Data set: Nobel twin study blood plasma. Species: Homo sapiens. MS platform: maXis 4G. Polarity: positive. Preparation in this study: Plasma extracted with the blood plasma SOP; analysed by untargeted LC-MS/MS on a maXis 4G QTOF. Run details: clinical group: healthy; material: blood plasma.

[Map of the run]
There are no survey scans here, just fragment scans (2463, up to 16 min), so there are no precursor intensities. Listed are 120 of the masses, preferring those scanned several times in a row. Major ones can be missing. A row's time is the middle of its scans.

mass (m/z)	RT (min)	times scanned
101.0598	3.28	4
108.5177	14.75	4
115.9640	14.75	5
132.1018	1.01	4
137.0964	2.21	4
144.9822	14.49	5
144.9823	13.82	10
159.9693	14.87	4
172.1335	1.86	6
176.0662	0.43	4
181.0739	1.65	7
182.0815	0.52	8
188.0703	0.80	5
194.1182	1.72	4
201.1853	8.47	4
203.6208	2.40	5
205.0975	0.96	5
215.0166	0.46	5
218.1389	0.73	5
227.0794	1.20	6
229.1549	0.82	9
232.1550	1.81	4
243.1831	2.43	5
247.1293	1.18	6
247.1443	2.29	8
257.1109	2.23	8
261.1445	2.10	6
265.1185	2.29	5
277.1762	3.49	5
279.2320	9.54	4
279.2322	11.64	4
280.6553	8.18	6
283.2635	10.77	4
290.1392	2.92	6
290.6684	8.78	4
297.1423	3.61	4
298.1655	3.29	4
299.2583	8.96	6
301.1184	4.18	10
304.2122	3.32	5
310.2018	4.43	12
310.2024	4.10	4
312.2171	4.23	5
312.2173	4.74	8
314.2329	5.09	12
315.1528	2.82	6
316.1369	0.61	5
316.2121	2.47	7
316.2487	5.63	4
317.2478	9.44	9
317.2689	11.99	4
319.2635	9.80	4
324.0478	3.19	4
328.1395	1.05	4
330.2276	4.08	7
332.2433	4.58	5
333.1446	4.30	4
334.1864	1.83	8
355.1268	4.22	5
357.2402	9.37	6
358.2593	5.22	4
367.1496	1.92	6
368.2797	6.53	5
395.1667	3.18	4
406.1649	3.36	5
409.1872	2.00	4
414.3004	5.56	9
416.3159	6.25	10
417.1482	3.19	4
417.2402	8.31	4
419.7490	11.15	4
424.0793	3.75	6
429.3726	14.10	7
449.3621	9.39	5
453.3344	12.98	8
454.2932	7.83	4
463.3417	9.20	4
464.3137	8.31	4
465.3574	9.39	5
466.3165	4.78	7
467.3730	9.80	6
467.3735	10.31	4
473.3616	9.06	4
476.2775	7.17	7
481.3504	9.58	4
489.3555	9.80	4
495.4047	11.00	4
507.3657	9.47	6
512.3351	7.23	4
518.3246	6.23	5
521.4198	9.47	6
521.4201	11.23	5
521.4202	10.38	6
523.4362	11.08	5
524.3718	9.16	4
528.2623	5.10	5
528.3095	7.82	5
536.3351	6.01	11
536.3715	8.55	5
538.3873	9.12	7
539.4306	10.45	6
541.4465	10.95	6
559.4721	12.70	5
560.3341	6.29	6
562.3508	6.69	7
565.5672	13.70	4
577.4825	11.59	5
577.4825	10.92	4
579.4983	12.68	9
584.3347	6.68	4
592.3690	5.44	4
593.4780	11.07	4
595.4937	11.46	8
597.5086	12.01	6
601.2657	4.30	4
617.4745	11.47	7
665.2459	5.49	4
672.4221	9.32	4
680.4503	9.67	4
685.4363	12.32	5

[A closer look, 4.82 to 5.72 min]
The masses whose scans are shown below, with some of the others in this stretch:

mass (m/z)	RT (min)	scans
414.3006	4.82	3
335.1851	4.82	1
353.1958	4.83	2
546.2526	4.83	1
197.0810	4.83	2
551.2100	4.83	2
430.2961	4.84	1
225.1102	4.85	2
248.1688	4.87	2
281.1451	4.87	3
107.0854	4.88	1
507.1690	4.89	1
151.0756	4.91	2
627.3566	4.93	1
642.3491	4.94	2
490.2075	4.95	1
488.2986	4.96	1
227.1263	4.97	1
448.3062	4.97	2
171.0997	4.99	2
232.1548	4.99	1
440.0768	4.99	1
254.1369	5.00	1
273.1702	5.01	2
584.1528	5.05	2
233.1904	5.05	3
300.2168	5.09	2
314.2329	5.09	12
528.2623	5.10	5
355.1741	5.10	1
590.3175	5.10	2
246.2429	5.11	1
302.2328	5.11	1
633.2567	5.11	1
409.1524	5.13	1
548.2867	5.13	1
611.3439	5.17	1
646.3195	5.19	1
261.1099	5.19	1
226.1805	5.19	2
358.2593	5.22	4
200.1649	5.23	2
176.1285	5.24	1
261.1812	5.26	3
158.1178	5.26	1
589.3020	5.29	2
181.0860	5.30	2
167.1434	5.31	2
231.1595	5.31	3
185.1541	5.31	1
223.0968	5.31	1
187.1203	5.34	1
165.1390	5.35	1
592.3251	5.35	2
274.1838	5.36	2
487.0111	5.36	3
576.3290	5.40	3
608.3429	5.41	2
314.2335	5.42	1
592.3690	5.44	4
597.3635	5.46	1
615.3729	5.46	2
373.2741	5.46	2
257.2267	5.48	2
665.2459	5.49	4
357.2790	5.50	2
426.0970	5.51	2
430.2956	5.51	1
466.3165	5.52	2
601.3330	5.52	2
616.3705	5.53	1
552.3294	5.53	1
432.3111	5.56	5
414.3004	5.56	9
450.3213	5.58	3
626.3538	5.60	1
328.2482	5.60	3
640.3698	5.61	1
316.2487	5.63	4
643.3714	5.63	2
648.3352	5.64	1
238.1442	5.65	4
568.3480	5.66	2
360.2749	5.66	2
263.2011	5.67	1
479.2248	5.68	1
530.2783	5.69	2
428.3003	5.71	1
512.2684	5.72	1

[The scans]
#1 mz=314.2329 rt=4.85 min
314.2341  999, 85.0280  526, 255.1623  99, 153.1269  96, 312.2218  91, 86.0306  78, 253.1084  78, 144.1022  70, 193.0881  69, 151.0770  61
Composition C17H32NO4+; not identified further.
Assigned peaks: 85.0280: C4H5O2+; 144.1022: C7H14NO2+; 153.1269: C10H17O+; 314.2341: C17H32NO4+ (precursor)

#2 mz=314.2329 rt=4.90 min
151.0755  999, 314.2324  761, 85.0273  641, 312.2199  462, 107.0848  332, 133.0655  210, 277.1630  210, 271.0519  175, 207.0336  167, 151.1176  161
Best ion formula, uncertain: C17H32NO4+.

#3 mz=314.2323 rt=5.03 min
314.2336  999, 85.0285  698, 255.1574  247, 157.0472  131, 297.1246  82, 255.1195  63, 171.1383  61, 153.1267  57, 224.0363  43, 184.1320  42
Composition C17H32NO4+; not identified further. Class: Fatty Acyls.
Assigned peaks: 85.0285: C4H5O2+; 153.1267: C10H17O+; 171.1383: C10H19O2+; 314.2336: C17H32NO4+ (precursor)

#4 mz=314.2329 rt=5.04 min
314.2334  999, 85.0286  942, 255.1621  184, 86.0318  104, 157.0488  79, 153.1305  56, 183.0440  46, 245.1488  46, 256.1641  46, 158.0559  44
Composition C17H32NO4+; not identified further. Class: Fatty Acyls.
Assigned peaks: 85.0286: C4H5O2+; 157.0488: C7H9O4+; 314.2334: C17H32NO4+ (precursor)

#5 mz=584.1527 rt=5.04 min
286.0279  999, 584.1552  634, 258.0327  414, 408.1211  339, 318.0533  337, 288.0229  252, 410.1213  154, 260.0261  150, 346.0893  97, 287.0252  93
C26H31ClNO12+; most likely C26H30ClNO12 as [M+H]+. No structure assigned. Class: Organooxygen compounds.
Assigned peaks: 258.0327: C14H9ClNO2+; 286.0279: C15H9ClNO3+; 318.0533: C16H13ClNO4+; 346.0893: C11H21ClNO9+; 408.1211: C20H23ClNO6+; 410.1213: C16H25ClNO9+; 584.1552: C26H31ClNO12+ (precursor)
Possible structures for C26H30ClNO12 [M+H]+ (probability): 11% CCOC(=O)c1c(COCCOC2OC(C(=O)O)C(O)C(O)C2O)nc(C)c(C(=O)OC)c1-c1ccccc1Cl (in silico); 89% none of these

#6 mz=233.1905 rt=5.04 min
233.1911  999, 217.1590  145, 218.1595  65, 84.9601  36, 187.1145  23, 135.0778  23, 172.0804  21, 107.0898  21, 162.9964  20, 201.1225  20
Best ion formula, uncertain: C16H25O+. A better scan would help confirm this.

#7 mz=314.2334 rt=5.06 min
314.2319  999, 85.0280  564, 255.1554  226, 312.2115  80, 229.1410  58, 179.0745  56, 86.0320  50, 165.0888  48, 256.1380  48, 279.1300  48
Best ion formula, uncertain: C17H32NO4+. Class: Fatty Acyls.
Assigned peaks: 85.0280: C4H5O2+; 314.2319: C17H32NO4+ (precursor)

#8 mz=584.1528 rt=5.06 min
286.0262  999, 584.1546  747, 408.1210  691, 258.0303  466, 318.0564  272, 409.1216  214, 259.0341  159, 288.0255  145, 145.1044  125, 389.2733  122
C26H31ClNO12+; most likely C26H30ClNO12 as [M+H]+. No structure assigned. Class: Organooxygen compounds. A better scan would help confirm this.
Assigned peaks: 258.0303: C11H11ClO5+•; 286.0262: C15H9ClNO3+; 408.1210: C20H23ClNO6+; 584.1546: C26H31ClNO12+ (precursor)

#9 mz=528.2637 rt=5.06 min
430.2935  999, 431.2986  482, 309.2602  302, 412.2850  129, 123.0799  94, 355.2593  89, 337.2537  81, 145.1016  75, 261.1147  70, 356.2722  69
Best ion formula, uncertain: C26H42NO8S+.

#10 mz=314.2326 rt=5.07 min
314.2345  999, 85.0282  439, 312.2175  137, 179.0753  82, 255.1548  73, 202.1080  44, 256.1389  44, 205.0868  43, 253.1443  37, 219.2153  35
Composition C17H32NO4+; not identified further.
Assigned peaks: 85.0282: C4H5O2+; 202.1080: C9H16NO4+; 314.2345: C17H32NO4+ (precursor)

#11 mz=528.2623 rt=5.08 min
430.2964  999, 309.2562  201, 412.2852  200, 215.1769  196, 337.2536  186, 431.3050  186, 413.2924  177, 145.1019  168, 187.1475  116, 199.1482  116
Best ion formula, uncertain: C26H42NO8S+. Class: Steroids and steroid derivatives.
Assigned peaks: 145.1019: C11H13+; 187.1475: C14H19+; 199.1482: C15H19+; 337.2536: C24H33O+; 430.2964: C26H40NO4+; 431.3050: C26H41NO4+•

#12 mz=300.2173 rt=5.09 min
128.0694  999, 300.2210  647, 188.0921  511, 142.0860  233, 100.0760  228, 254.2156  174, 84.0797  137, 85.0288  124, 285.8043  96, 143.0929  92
Fragments with one fitting formula: 100.0760 C5H10NO+, 85.0288 C4H5O2+. No formula scored well. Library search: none.

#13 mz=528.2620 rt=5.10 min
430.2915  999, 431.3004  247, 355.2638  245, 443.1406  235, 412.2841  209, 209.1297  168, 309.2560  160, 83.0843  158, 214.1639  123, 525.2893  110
Best ion formula, uncertain: C26H42NO8S+.

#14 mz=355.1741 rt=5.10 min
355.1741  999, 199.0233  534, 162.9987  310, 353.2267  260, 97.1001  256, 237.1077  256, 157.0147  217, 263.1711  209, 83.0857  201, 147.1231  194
Fragments with one fitting formula: 83.0857 C6H11+. No formula scored well. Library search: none.

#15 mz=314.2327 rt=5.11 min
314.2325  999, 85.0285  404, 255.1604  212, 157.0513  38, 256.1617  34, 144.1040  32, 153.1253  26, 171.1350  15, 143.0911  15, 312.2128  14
Composition C17H32NO4+; not identified further. Class: Fatty Acyls.
Assigned peaks: 85.0285: C4H5O2+; 255.1604: C14H23O4+; 314.2325: C17H32NO4+ (precursor)

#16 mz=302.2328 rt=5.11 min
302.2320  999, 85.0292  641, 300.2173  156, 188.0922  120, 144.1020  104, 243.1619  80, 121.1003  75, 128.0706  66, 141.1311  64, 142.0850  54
Tentatively the lipid CAR 9:0 (C16H31NO4, [M+H]+).
Assigned peaks: 85.0292: C4H5O2+; 128.0706: C6H10NO2+; 144.1020: C7H14NO2+; 188.0922: C8H14NO4+; 302.2320: C16H32NO4+ (precursor)

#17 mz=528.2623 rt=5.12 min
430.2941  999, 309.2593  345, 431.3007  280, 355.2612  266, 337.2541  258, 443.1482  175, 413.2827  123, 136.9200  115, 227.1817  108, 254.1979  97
C26H42NO8S+; most likely C26H41NO8S as [M+H]+. No structure assigned.

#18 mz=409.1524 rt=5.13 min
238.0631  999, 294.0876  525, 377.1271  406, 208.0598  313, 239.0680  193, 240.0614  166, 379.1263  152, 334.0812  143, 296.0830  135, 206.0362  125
[M+H]+ of C20H25ClN2O5: amlodipine, CCOC(=O)C1=C(COCCN)NC(C)=C(C(=O)OC)C1c1ccccc1Cl.
Assigned peaks: 206.0362: C11H9ClNO+; 208.0598: C10H10NO4+; 238.0631: C12H13ClNO2+; 296.0830: C18H15ClNO+; 377.1271: C19H22ClN2O4+
Possible structures for C20H25ClN2O5 [M+H]+ (probability): 90% amlodipine, CCOC(=O)C1=C(COCCN)NC(C)=C(C(=O)OC)C1c1ccccc1Cl; 10% none of these

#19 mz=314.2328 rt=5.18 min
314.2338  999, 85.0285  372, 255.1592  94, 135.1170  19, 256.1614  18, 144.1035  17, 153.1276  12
CAR 10:1, C17H31NO4, [M+H]+; acylcarnitine by its class-specific fragments. The chain is known only by its carbons and double bonds.
Assigned peaks: 85.0285: C4H5O2+; 135.1170: C10H15+; 255.1592: C14H23O4+; 314.2338: C17H32NO4+ (precursor)

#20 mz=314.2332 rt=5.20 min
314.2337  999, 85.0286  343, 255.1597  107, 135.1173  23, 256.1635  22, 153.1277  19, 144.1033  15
Fragments are those of a acylcarnitine. Mass fits CAR 10:1, C17H31NO4, as [M+H]+.
Assigned peaks: 85.0286: C4H5O2+; 135.1173: C10H15+; 153.1277: C10H17O+; 255.1597: C14H23O4+; 314.2337: C17H32NO4+ (precursor)

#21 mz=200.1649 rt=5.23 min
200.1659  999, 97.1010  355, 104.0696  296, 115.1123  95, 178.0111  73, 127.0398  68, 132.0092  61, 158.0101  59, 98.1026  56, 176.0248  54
Best ion formula, uncertain: C11H22NO2+.

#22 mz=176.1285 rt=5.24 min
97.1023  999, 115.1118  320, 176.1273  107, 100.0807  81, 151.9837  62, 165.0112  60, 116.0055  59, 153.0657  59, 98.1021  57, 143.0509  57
Best ion formula, uncertain: C8H18NO3+.

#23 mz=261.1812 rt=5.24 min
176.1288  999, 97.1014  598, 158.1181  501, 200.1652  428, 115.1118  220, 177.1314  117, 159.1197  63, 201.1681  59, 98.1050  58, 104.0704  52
[M+H]+ of Carisoprodol (C12H24N2O4); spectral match. CCCC(C)(COC(N)=O)COC(=O)NC(C)C. Class: Organic acids and derivatives > Carboxylic acids and derivatives.
Assigned peaks: 97.1014: C7H13+; 104.0704: C4H10NO2+ (*OC(=O)NC(C)C); 115.1118: C7H15O+; 158.1181: C8H16NO2+ (*CC(C)(CCC)COC(N)=O); 176.1288: C8H18NO3+ (*OCC(C)(CCC)COC(N)=O); 200.1652: C11H22NO2+ (*CC(C)(CCC)COC(=O)NC(C)C)

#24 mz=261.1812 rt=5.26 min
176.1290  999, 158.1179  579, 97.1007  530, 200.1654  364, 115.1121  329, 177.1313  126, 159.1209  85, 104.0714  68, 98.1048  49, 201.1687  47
[M+H]+, C12H24N2O4, CC(C)NC(=O)OCC(C)(CCC)COC(N)=O, Carisoprodol [level 2].
Assigned peaks: 97.1007: C7H13+; 104.0714: C4H10NO2+ (*OC(=O)NC(C)C); 115.1121: C7H15O+; 158.1179: C8H16NO2+ (*CC(C)(CCC)COC(N)=O); 176.1290: C8H18NO3+ (*OCC(C)(CCC)COC(N)=O); 200.1654: C11H22NO2+ (*CC(C)(CCC)COC(=O)NC(C)C)

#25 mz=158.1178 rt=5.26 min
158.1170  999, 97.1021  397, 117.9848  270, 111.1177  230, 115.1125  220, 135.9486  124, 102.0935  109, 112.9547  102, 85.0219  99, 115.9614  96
Composition C8H16NO2+; not identified further.

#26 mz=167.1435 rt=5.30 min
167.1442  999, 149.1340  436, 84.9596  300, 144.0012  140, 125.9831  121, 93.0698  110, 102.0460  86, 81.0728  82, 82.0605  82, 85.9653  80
Best ion formula, uncertain: C11H19O+.

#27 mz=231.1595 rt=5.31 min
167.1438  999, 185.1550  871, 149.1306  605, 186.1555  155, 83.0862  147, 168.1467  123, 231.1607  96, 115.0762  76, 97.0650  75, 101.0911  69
Composition C12H23O4+; not identified further. A better scan would help confirm this.

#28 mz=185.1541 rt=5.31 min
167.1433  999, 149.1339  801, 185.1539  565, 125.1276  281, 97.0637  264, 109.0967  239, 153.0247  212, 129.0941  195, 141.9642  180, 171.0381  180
Tentatively gamma-Undecalactone, CCCCCCCC1CCC(=O)O1 or a related isomer (C11H20O2, [M+H]+).

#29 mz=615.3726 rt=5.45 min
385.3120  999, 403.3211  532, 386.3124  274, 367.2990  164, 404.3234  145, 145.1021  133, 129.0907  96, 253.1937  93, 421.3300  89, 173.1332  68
C32H55O11+; most likely C32H54O11 as [M+H]+. No structure assigned. Class: Steroids and steroid derivatives.
Assigned peaks: 129.0907: C7H13O2+; 145.1021: C11H13+; 173.1332: C13H17+; 385.3120: C26H41O2+; 403.3211: C26H43O3+

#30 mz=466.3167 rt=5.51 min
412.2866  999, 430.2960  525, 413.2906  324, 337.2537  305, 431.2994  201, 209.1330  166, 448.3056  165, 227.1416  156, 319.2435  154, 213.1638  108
glycocholic acid, C26H43NO6, [M+H]+, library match (level 2). SMILES CC(CCC(=O)NCC(=O)O)C1CCC2C3C(O)CC4CC(O)CCC4(C)C3CC(O)C12C.
Assigned peaks: 209.1330: C16H17+; 213.1638: C16H21+; 319.2435: C24H31+; 337.2537: C24H33O+; 412.2866: C26H38NO3+; 430.2960: C26H40NO4+; 448.3056: C26H42NO5+

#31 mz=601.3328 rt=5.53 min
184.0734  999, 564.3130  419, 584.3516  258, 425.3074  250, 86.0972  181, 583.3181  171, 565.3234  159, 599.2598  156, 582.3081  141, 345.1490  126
Best ion formula, uncertain: C30H51NO9P+. The selected precursor is its M+1 isotope peak.

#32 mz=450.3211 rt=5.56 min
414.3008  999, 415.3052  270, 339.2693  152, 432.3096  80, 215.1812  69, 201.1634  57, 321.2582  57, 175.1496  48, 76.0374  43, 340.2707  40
[M+H]+ of C26H43NO5: Glycoursodeoxycholic acid, CC(CCC(=O)NCC(=O)O)C1CCC2C3C(O)CC4CC(O)CCC4(C)C3CCC12C, or an isomer much like it. Class: Steroids and steroid derivatives.
Assigned peaks: 201.1634: C15H21+; 321.2582: C24H33+; 339.2693: C24H35O+; 414.3008: C26H40NO3+

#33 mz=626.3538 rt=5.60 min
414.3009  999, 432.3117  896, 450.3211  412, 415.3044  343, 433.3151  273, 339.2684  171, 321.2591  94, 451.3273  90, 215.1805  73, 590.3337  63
C32H52NO11+; most likely C32H51NO11 as [M+H]+. No structure assigned. Class: Steroids and steroid derivatives.
Assigned peaks: 215.1805: C16H23+; 321.2591: C24H33+; 339.2684: C24H35O+; 414.3009: C26H40NO3+; 432.3117: C26H42NO4+; 450.3211: C26H44NO5+; 590.3337: C32H48NO9+
Possible structures for C32H51NO11 [M+H]+ (probability): 14% Glycochenodeoxycholic acid 3-glucuronide, CC(CCC(=O)NCC(=O)O)C1CCC2C3C(O)CC4CC(OC5OC(C(=O)O)C(O)C(O)C5O)CCC4(C)C3CCC12C; 8% CC(CCC(=O)NCC(=O)O)C1CCC2C3CCC4CC(OC5OC(C(=O)O)C(O)C(O)C5O)CCC4(C)C3CC(O)C12C (in silico); 78% none of these

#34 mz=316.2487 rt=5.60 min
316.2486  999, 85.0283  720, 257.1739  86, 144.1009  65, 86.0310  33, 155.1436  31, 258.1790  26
acylcarnitine; CAR 10:0; C17H33NO4; [M+H]+.
Assigned peaks: 85.0283: C4H5O2+; 155.1436: C10H19O+; 316.2486: C17H34NO4+ (precursor)

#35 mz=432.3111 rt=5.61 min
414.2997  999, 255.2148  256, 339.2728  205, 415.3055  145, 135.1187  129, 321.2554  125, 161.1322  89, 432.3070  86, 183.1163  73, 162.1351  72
Elutes with scan 32, and together they fit one molecule, C26H43NO5, as [M+H]+ there and [M+H-H2O]+ here. So this ion is probably C26H42NO4+.
Assigned peaks: 161.1322: C12H17+; 183.1163: C14H15+; 414.2997: C26H40NO3+; 432.3070: C26H42NO4+ (precursor)

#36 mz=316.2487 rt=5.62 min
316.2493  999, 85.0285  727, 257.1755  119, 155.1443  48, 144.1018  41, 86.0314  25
Level 3: CAR 10:0 | C17H33NO4 | [M+H]+.
Assigned peaks: 85.0285: C4H5O2+; 144.1018: C7H14NO2+; 257.1755: C14H25O4+; 316.2493: C17H34NO4+ (precursor)

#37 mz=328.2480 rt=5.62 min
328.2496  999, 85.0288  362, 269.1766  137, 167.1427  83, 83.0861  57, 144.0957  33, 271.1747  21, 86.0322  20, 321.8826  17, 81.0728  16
Composition C18H34NO4+; not identified further. Class: Fatty Acyls.
Assigned peaks: 83.0861: C6H11+; 85.0288: C4H5O2+; 167.1427: C11H19O+; 328.2496: C18H34NO4+ (precursor)

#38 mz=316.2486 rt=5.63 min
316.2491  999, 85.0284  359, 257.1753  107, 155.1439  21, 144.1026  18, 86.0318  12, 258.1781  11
Level 3: CAR 10:0 | C17H33NO4 | [M+H]+. The spectrum gives chain length, not branching or attachment site.
Assigned peaks: 85.0284: C4H5O2+; 144.1026: C7H14NO2+; 155.1439: C10H19O+; 257.1753: C14H25O4+; 316.2491: C17H34NO4+ (precursor)

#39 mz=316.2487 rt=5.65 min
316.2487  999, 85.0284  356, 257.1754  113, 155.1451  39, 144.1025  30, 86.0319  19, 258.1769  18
Level 3: CAR 10:0 | C17H33NO4 | [M+H]+. Branching and the place of the chain on the backbone are not determined.
Assigned peaks: 85.0284: C4H5O2+; 144.1025: C7H14NO2+; 257.1754: C14H25O4+; 316.2487: C17H34NO4+ (precursor)

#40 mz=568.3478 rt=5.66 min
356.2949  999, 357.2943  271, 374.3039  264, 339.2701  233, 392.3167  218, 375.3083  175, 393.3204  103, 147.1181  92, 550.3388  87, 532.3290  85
C30H50NO9+; most likely C30H49NO9 as [M+H]+. No structure assigned.
Assigned peaks: 356.2949: C24H38NO+; 392.3167: C24H42NO3+; 532.3290: C30H46NO7+; 550.3388: C30H48NO8+
Possible structures for C30H49NO9 [M+H]+ (probability): 12% CC(CCC(N)=O)C1CCC2C3CCC4CC(OC5OC(C(=O)O)C(O)C(O)C5O)CCC4(C)C3CC(O)C12C (in silico); 88% none of these

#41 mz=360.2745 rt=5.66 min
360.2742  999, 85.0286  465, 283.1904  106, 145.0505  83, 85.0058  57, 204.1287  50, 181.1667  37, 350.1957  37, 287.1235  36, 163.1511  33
acylcarnitine; CAR 12:0;O; C19H37NO5; [M+H]+. Only the carbons, unsaturation and extra oxygens of the chain are known.
Assigned peaks: 85.0286: C4H5O2+; 145.0505: C6H9O4+; 283.1904: C16H27O4+; 360.2742: C19H38NO5+ (precursor)

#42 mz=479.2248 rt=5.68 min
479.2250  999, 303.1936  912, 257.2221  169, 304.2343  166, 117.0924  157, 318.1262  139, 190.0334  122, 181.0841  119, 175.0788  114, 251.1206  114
Mass differences fit C6H8O6 to 303.1936. No formula scored well. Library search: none.

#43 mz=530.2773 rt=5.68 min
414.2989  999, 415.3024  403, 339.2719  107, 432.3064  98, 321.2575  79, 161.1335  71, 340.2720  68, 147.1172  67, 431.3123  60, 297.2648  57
Composition C26H44NO8S+; not identified further. Class: Steroids and steroid derivatives.
Assigned peaks: 147.1172: C11H15+; 161.1335: C12H17+; 321.2575: C24H33+; 339.2719: C21H39OS+

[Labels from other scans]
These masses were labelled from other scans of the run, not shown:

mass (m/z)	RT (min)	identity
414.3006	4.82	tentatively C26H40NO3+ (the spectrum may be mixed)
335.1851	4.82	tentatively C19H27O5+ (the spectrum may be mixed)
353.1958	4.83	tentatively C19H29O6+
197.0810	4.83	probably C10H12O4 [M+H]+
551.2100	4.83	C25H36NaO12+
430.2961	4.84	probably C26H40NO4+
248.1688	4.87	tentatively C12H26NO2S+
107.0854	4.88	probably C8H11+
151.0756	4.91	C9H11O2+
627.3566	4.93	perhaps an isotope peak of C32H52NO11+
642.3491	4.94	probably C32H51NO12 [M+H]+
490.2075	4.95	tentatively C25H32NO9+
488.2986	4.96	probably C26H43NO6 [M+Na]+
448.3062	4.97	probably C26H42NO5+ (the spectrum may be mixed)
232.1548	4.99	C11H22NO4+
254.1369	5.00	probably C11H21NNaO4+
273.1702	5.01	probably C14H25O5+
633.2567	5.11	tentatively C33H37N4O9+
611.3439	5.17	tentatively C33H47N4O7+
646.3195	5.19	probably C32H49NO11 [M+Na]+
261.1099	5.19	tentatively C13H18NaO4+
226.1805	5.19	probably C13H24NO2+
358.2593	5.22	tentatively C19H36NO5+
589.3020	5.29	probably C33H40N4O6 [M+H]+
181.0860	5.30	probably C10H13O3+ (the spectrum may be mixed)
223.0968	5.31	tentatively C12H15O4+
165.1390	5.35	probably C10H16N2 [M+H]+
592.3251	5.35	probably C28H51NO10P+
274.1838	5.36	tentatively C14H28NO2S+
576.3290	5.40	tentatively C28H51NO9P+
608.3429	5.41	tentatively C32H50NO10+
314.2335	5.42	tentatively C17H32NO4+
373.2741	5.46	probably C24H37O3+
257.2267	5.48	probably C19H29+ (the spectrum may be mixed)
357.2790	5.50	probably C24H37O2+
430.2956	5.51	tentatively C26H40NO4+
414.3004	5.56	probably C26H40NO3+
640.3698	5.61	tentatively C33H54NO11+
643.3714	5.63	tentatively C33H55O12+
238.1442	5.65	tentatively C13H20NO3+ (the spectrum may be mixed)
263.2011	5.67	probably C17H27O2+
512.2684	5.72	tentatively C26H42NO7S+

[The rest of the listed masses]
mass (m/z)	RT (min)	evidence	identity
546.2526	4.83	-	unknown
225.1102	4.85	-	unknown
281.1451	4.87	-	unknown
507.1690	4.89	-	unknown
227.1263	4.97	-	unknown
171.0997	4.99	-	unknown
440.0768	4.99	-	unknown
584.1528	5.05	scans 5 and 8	probably C26H30ClNO12 [M+H]+
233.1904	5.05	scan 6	tentatively C16H25O+
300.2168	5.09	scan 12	unknown
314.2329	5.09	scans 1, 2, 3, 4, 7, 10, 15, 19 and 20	CAR 10:1, C17H31NO4 [M+H]+
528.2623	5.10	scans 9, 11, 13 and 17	probably C26H41NO8S [M+H]+
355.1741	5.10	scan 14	unknown
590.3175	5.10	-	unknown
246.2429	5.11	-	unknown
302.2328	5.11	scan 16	tentatively CAR 9:0, C16H31NO4 [M+H]+
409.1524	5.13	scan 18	amlodipine, C20H25ClN2O5 [M+H]+
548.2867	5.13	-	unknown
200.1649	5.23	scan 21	tentatively C11H22NO2+
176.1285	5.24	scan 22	tentatively C8H18NO3+
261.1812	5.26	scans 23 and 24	putatively Carisoprodol, C12H24N2O4 [M+H]+
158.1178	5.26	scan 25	probably C8H16NO2+
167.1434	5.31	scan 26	tentatively C11H19O+
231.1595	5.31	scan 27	probably C12H23O4+
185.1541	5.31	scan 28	tentatively gamma-Undecalactone or an isomer, C11H20O2 [M+H]+
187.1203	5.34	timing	probably [M+Na]+ of the molecule that gives 165.1390 (C10H16N2)
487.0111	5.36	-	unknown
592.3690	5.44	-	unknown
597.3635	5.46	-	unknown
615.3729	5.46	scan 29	probably C32H54O11 [M+H]+
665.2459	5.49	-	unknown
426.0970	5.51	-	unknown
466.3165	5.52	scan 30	putatively glycocholic acid, C26H43NO6 [M+H]+
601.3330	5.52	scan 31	perhaps an isotope peak of C30H51NO9P+
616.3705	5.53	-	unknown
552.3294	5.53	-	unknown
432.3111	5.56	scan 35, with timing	probably [M+H-H2O]+ of the molecule that gives 450.3213 (Glycoursodeoxycholic acid or an isomer)
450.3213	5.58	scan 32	Glycoursodeoxycholic acid or an isomer, C26H43NO5 [M+H]+
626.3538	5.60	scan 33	probably C32H51NO11 [M+H]+
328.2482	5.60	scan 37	C18H34NO4+
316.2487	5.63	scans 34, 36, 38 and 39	CAR 10:0, C17H33NO4 [M+H]+
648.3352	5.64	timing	probably [M+Na]+ of the molecule that gives 626.3538 (C32H51NO11)
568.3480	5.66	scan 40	probably C30H49NO9 [M+H]+
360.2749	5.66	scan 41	CAR 12:0;O, C19H37NO5 [M+H]+
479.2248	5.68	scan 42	unknown
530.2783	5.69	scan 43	C26H44NO8S+
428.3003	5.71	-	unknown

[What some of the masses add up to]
- At 5.35 min, 2 masses probably come from one molecule, C10H16N2: 165.1390 [M+H]+ and 187.1203 [M+Na]+.
- At 5.58 min, 2 masses probably come from one molecule, Glycoursodeoxycholic acid or an isomer (C26H43NO5): 450.3213 [M+H]+ and 432.3111 [M+H-H2O]+.
- At 5.60 min, 2 masses probably come from one molecule, C32H51NO11: 626.3538 [M+H]+ and 648.3352 [M+Na]+.